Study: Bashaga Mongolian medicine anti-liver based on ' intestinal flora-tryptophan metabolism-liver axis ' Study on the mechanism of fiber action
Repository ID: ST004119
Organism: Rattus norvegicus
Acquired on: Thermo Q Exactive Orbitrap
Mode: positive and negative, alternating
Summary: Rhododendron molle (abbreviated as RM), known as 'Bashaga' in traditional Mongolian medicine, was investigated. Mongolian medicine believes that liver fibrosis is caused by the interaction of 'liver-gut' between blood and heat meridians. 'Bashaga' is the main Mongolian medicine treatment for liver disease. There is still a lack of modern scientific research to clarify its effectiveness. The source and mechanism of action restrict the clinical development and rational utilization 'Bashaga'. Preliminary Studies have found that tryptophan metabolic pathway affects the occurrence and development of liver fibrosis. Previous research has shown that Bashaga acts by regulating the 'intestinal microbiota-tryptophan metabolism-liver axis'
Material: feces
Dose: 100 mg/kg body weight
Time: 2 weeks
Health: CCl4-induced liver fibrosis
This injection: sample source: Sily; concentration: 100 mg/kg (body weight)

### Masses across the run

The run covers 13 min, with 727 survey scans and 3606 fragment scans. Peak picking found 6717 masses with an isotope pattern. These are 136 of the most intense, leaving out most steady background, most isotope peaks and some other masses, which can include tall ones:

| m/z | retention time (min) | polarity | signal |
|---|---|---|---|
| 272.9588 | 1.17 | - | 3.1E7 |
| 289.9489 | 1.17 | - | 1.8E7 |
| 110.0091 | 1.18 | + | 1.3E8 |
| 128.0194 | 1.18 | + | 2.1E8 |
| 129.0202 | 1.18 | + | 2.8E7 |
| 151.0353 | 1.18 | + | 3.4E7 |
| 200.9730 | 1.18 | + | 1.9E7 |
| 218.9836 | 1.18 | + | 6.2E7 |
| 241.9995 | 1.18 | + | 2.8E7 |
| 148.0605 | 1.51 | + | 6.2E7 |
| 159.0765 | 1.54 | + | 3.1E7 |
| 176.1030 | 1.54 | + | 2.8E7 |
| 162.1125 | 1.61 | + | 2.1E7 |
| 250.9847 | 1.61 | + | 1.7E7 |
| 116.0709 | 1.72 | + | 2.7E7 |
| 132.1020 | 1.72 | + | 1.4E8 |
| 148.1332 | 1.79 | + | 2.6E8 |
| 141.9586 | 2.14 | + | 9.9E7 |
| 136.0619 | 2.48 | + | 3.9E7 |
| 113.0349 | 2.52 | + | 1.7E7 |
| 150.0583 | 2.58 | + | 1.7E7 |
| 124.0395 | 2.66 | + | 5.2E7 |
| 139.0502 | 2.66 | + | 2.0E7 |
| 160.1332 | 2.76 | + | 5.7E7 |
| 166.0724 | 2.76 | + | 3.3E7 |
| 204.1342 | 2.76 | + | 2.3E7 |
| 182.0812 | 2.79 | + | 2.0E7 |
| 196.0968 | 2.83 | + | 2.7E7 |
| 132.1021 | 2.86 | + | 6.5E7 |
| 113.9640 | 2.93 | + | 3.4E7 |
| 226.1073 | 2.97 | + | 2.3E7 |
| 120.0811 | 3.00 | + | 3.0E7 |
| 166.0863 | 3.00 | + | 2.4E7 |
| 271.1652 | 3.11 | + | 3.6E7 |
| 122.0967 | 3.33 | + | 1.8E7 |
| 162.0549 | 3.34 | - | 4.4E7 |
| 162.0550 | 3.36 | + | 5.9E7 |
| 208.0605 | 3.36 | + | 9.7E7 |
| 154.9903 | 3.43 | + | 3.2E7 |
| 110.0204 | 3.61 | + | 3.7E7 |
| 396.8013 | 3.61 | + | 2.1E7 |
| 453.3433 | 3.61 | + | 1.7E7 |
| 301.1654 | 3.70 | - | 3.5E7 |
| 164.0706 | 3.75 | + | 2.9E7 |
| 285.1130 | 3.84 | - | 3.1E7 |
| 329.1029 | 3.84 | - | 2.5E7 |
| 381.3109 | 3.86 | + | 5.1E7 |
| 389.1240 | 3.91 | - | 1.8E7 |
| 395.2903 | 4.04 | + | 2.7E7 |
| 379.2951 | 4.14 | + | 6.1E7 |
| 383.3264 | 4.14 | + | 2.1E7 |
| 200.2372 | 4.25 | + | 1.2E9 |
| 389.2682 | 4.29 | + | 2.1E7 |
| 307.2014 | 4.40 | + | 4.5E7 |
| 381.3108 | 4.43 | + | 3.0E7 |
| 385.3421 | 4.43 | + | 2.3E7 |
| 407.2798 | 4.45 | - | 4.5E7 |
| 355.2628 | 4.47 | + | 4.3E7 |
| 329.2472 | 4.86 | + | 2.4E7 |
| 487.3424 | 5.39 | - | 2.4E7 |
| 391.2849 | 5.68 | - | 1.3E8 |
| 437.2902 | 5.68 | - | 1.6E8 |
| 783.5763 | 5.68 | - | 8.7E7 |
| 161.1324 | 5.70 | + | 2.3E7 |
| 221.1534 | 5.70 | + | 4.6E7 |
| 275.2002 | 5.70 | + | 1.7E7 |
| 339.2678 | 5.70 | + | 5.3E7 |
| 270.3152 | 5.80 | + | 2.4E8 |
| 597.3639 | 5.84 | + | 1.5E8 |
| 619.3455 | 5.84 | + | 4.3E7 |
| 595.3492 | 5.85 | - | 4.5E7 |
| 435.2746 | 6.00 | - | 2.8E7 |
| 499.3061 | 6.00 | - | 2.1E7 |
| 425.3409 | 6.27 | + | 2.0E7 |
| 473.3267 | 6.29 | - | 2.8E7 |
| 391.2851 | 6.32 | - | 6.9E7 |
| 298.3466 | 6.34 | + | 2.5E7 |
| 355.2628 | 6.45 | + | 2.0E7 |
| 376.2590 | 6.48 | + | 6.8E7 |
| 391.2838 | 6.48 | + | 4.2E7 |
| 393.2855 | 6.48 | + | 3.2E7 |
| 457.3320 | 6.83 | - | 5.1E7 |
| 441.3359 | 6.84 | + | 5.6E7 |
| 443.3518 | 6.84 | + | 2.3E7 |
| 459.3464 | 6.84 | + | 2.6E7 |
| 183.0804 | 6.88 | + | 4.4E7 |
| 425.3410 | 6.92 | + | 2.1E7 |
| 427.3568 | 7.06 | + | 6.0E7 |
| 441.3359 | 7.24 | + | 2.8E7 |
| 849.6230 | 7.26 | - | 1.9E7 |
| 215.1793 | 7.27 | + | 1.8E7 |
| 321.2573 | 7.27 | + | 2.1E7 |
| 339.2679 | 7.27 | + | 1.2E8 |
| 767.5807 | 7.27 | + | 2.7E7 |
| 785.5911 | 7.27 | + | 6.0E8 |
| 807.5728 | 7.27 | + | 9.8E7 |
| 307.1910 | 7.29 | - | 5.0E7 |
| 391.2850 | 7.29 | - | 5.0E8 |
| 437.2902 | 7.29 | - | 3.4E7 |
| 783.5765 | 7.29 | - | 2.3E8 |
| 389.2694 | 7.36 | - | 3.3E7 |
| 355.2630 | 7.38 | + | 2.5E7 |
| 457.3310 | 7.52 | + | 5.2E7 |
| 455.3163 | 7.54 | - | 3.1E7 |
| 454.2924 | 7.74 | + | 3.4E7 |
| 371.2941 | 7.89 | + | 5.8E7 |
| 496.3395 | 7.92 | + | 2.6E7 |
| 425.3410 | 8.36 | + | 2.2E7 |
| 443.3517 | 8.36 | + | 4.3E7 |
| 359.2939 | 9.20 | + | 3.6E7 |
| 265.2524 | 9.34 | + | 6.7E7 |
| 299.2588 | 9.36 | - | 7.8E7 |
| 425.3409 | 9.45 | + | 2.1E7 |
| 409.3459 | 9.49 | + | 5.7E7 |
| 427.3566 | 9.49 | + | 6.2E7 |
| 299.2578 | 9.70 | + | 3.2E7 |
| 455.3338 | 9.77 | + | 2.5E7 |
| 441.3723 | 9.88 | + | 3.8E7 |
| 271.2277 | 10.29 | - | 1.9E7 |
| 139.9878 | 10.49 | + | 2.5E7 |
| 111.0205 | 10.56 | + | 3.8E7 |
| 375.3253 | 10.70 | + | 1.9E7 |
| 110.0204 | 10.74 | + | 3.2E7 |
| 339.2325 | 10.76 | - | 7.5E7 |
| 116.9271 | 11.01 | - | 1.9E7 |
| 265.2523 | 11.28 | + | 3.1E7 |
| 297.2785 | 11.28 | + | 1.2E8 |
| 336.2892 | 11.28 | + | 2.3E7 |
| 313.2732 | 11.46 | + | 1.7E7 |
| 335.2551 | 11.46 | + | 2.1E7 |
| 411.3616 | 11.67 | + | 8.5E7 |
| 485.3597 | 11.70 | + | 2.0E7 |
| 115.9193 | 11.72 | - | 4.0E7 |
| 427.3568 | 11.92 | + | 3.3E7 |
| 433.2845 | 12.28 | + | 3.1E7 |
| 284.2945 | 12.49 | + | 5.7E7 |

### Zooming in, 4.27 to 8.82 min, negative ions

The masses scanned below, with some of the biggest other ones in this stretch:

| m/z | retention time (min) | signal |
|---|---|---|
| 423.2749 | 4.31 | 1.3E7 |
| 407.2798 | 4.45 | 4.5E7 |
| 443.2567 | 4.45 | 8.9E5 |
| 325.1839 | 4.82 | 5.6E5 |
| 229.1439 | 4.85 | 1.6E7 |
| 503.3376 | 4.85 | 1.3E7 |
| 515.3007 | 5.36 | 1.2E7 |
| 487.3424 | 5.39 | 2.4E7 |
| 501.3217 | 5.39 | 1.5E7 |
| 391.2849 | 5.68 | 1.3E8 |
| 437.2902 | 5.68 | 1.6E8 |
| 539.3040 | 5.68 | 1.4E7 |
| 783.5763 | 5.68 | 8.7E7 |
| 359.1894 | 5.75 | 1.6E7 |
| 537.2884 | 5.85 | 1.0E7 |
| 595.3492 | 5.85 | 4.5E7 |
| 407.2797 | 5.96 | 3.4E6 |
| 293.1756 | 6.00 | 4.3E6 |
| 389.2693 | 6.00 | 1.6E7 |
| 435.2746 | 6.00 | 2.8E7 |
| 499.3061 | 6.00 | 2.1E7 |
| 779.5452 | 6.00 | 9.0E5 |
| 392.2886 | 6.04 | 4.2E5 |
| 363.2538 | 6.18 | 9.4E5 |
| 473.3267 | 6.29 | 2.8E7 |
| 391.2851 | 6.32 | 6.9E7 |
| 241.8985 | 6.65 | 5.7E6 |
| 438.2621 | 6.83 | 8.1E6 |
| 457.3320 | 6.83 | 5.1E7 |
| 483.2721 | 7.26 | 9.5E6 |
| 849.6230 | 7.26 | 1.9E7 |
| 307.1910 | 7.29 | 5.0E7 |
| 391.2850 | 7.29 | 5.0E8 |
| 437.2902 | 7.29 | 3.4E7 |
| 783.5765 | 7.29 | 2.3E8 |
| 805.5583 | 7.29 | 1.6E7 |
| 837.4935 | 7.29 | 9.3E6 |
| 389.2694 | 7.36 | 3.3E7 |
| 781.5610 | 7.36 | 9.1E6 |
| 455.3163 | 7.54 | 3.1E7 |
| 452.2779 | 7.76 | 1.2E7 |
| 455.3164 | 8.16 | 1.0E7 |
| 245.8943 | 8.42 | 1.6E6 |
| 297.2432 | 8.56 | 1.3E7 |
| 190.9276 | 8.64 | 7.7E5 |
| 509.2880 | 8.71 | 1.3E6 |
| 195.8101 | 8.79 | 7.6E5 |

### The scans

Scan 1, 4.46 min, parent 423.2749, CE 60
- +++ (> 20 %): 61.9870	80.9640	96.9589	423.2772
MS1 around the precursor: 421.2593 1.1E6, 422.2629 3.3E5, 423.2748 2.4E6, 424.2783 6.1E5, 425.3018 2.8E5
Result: Best ion formula, uncertain: C24H39O6-. A better scan would help confirm this. Some main peaks are unassigned, so the spectrum may be mixed.

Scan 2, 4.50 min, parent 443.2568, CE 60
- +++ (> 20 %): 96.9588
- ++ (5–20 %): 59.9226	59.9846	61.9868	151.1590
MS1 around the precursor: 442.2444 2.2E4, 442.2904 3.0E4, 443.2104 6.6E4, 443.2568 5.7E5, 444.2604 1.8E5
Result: Best ion formula, uncertain: C24H40ClO5-. Another ion of the same compound would help confirm this. Some main peaks are unassigned, so the spectrum may be mixed.

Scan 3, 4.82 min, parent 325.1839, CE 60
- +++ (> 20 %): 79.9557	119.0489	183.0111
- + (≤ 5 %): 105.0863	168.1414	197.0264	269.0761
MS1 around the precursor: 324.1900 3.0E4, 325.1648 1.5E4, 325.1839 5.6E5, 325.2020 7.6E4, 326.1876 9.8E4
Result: Best ion formula, uncertain: C18H29O3S-. The call may need more than this one scan.

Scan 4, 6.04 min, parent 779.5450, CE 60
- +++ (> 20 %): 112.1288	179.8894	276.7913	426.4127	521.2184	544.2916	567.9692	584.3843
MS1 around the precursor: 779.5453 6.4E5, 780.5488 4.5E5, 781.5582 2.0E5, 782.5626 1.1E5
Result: Best ion formula, uncertain: C48H75O8-. Another ion of the same compound would help confirm this. Some main peaks are unassigned, so the spectrum may be mixed.

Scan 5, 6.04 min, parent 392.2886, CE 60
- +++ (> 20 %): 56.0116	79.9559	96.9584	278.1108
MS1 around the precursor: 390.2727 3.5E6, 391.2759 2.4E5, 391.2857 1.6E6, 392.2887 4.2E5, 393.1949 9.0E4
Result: Best ion formula, uncertain: C24H39O4-. The selected precursor is its M+1 isotope peak.

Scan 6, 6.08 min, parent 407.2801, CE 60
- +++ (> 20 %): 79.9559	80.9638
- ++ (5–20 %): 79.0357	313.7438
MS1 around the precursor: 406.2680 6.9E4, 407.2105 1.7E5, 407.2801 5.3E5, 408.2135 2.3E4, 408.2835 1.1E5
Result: Best ion formula, uncertain: C24H39O5-. Some main peaks are unassigned, so the spectrum may be mixed.

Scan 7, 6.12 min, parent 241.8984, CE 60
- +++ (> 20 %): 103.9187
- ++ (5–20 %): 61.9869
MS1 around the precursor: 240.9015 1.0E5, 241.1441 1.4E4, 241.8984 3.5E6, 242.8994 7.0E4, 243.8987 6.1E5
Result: Likely inorganic or metal-containing ion. A better scan would help confirm this. Estimated probability 0.78.

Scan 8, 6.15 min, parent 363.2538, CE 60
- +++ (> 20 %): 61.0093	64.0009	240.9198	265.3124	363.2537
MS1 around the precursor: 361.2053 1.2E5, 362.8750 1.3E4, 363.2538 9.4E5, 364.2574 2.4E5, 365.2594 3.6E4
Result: Ion formula C22H35O4-; adduct and structure open. Some main peaks are unassigned, so the spectrum may be mixed.

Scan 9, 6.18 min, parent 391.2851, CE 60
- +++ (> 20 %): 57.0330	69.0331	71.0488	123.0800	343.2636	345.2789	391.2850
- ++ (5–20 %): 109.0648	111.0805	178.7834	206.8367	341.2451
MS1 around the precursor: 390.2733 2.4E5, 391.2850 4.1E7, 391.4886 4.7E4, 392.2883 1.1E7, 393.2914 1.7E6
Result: Best ion formula, uncertain: C24H39O4-. A better scan would help confirm this.

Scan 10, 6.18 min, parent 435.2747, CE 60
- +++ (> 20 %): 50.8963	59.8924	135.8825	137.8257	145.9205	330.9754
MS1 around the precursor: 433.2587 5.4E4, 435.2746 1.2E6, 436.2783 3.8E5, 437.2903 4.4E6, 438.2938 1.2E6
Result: Best ion formula, uncertain: C25H39O6-. Some main peaks are unassigned, so the spectrum may be mixed.

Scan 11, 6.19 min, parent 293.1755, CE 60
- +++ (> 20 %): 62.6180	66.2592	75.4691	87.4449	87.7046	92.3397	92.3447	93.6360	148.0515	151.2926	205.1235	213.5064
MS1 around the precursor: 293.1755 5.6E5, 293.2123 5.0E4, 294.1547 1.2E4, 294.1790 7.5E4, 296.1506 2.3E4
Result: Best ion formula, uncertain: C17H25O4-. A better scan would help confirm this. Some main peaks are unassigned, so the spectrum may be mixed.

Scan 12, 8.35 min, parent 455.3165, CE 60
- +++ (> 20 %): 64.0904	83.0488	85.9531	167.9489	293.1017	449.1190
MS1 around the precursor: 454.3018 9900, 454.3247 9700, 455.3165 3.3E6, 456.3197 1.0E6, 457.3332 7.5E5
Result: Best ion formula, uncertain: C29H43O4-. A better scan would help confirm this. Some main peaks are unassigned, so the spectrum may be mixed.

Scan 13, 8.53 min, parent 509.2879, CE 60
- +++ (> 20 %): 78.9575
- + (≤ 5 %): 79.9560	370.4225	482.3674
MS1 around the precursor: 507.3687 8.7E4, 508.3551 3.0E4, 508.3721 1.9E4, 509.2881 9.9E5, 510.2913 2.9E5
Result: Best ion formula, uncertain: C24H46O9P-. Some main peaks are unassigned, so the spectrum may be mixed.

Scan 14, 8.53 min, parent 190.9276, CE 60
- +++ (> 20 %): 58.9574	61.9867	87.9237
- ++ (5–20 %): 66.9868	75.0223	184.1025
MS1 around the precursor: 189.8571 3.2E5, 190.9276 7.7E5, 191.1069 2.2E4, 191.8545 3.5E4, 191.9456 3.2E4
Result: Likely inorganic or metal-containing ion. Estimated probability 0.80.

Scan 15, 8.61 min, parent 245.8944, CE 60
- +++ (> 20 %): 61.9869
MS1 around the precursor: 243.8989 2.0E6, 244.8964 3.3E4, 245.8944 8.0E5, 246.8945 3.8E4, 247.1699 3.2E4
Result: Likely inorganic or metal-containing ion. Estimated probability 0.65.

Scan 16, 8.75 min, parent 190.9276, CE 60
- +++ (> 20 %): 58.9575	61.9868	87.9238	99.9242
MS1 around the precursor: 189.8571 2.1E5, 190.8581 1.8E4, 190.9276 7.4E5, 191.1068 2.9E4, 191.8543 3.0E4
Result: Likely inorganic or metal-containing ion. Estimated probability 0.80.

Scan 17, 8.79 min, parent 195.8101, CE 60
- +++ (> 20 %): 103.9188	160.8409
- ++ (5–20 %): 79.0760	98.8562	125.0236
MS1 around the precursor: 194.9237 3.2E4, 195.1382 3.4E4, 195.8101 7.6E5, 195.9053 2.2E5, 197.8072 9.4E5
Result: Likely inorganic or metal-containing ion. Estimated probability 0.65.

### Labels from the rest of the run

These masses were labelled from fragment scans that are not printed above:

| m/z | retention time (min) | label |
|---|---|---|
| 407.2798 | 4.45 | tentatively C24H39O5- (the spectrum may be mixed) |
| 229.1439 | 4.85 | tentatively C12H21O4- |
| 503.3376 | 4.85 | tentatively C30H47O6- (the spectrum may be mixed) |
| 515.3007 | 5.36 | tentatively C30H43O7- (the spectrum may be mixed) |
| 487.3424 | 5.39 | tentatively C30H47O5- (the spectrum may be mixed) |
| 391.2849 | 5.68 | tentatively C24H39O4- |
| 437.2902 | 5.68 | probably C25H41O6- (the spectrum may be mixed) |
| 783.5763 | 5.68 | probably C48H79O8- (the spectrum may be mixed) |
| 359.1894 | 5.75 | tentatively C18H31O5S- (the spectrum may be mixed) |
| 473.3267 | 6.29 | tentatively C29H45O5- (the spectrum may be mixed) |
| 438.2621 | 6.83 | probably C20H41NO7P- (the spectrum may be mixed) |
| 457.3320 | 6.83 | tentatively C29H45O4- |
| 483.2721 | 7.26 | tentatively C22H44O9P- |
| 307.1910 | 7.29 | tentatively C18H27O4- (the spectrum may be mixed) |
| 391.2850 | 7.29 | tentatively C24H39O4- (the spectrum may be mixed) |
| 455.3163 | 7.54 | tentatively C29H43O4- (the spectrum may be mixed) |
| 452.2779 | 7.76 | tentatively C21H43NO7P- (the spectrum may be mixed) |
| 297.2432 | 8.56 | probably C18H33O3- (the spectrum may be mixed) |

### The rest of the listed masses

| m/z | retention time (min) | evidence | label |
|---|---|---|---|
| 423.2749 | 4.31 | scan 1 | tentatively C24H39O6- (the spectrum may be mixed) |
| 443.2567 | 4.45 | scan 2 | tentatively C24H40ClO5- (the spectrum may be mixed) |
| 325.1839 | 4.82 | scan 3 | tentatively C18H29O3S- |
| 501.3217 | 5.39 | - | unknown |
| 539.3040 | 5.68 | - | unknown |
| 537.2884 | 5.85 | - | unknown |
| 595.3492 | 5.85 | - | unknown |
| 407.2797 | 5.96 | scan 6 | tentatively C24H39O5- (the spectrum may be mixed) |
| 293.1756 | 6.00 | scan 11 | tentatively C17H25O4- (the spectrum may be mixed) |
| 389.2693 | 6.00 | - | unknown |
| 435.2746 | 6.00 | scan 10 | tentatively C25H39O6- (the spectrum may be mixed) |
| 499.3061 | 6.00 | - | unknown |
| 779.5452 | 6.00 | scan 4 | tentatively C48H75O8- (the spectrum may be mixed) |
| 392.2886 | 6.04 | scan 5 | perhaps an isotope peak of C24H39O4- |
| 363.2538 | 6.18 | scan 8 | probably C22H35O4- (the spectrum may be mixed) |
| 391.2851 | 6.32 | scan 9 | tentatively C24H39O4- |
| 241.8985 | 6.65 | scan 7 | probably an inorganic or metal-containing ion |
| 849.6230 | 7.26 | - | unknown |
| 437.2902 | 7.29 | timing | probably [M+HCOO]- of the molecule that gives 391.2850 (tentatively C24H40O4) |
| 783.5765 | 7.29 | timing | probably [2M-H]- of the molecule that gives 391.2850 (tentatively C24H40O4) |
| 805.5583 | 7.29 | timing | probably [2M+Na-2H]- of the molecule that gives 391.2850 (tentatively C24H40O4) |
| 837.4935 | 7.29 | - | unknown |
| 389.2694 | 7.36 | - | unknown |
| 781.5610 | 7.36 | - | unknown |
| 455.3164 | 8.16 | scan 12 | tentatively C29H43O4- (the spectrum may be mixed) |
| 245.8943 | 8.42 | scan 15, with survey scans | probably an isotope peak of 243.8989 |
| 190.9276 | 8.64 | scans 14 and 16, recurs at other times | probably an inorganic or metal-containing ion (perhaps background, or a peak's tail) |
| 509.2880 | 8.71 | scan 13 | tentatively C24H46O9P- (the spectrum may be mixed) |
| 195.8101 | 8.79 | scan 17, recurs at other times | probably an inorganic or metal-containing ion (perhaps background, or a peak's tail) |

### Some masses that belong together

- At 7.29 min, 4 masses probably come from one molecule, C24H40O4: 391.2850 [M-H]-, 437.2902 [M+HCOO]-, 783.5765 [2M-H]- and 805.5583 [2M+Na-2H]-.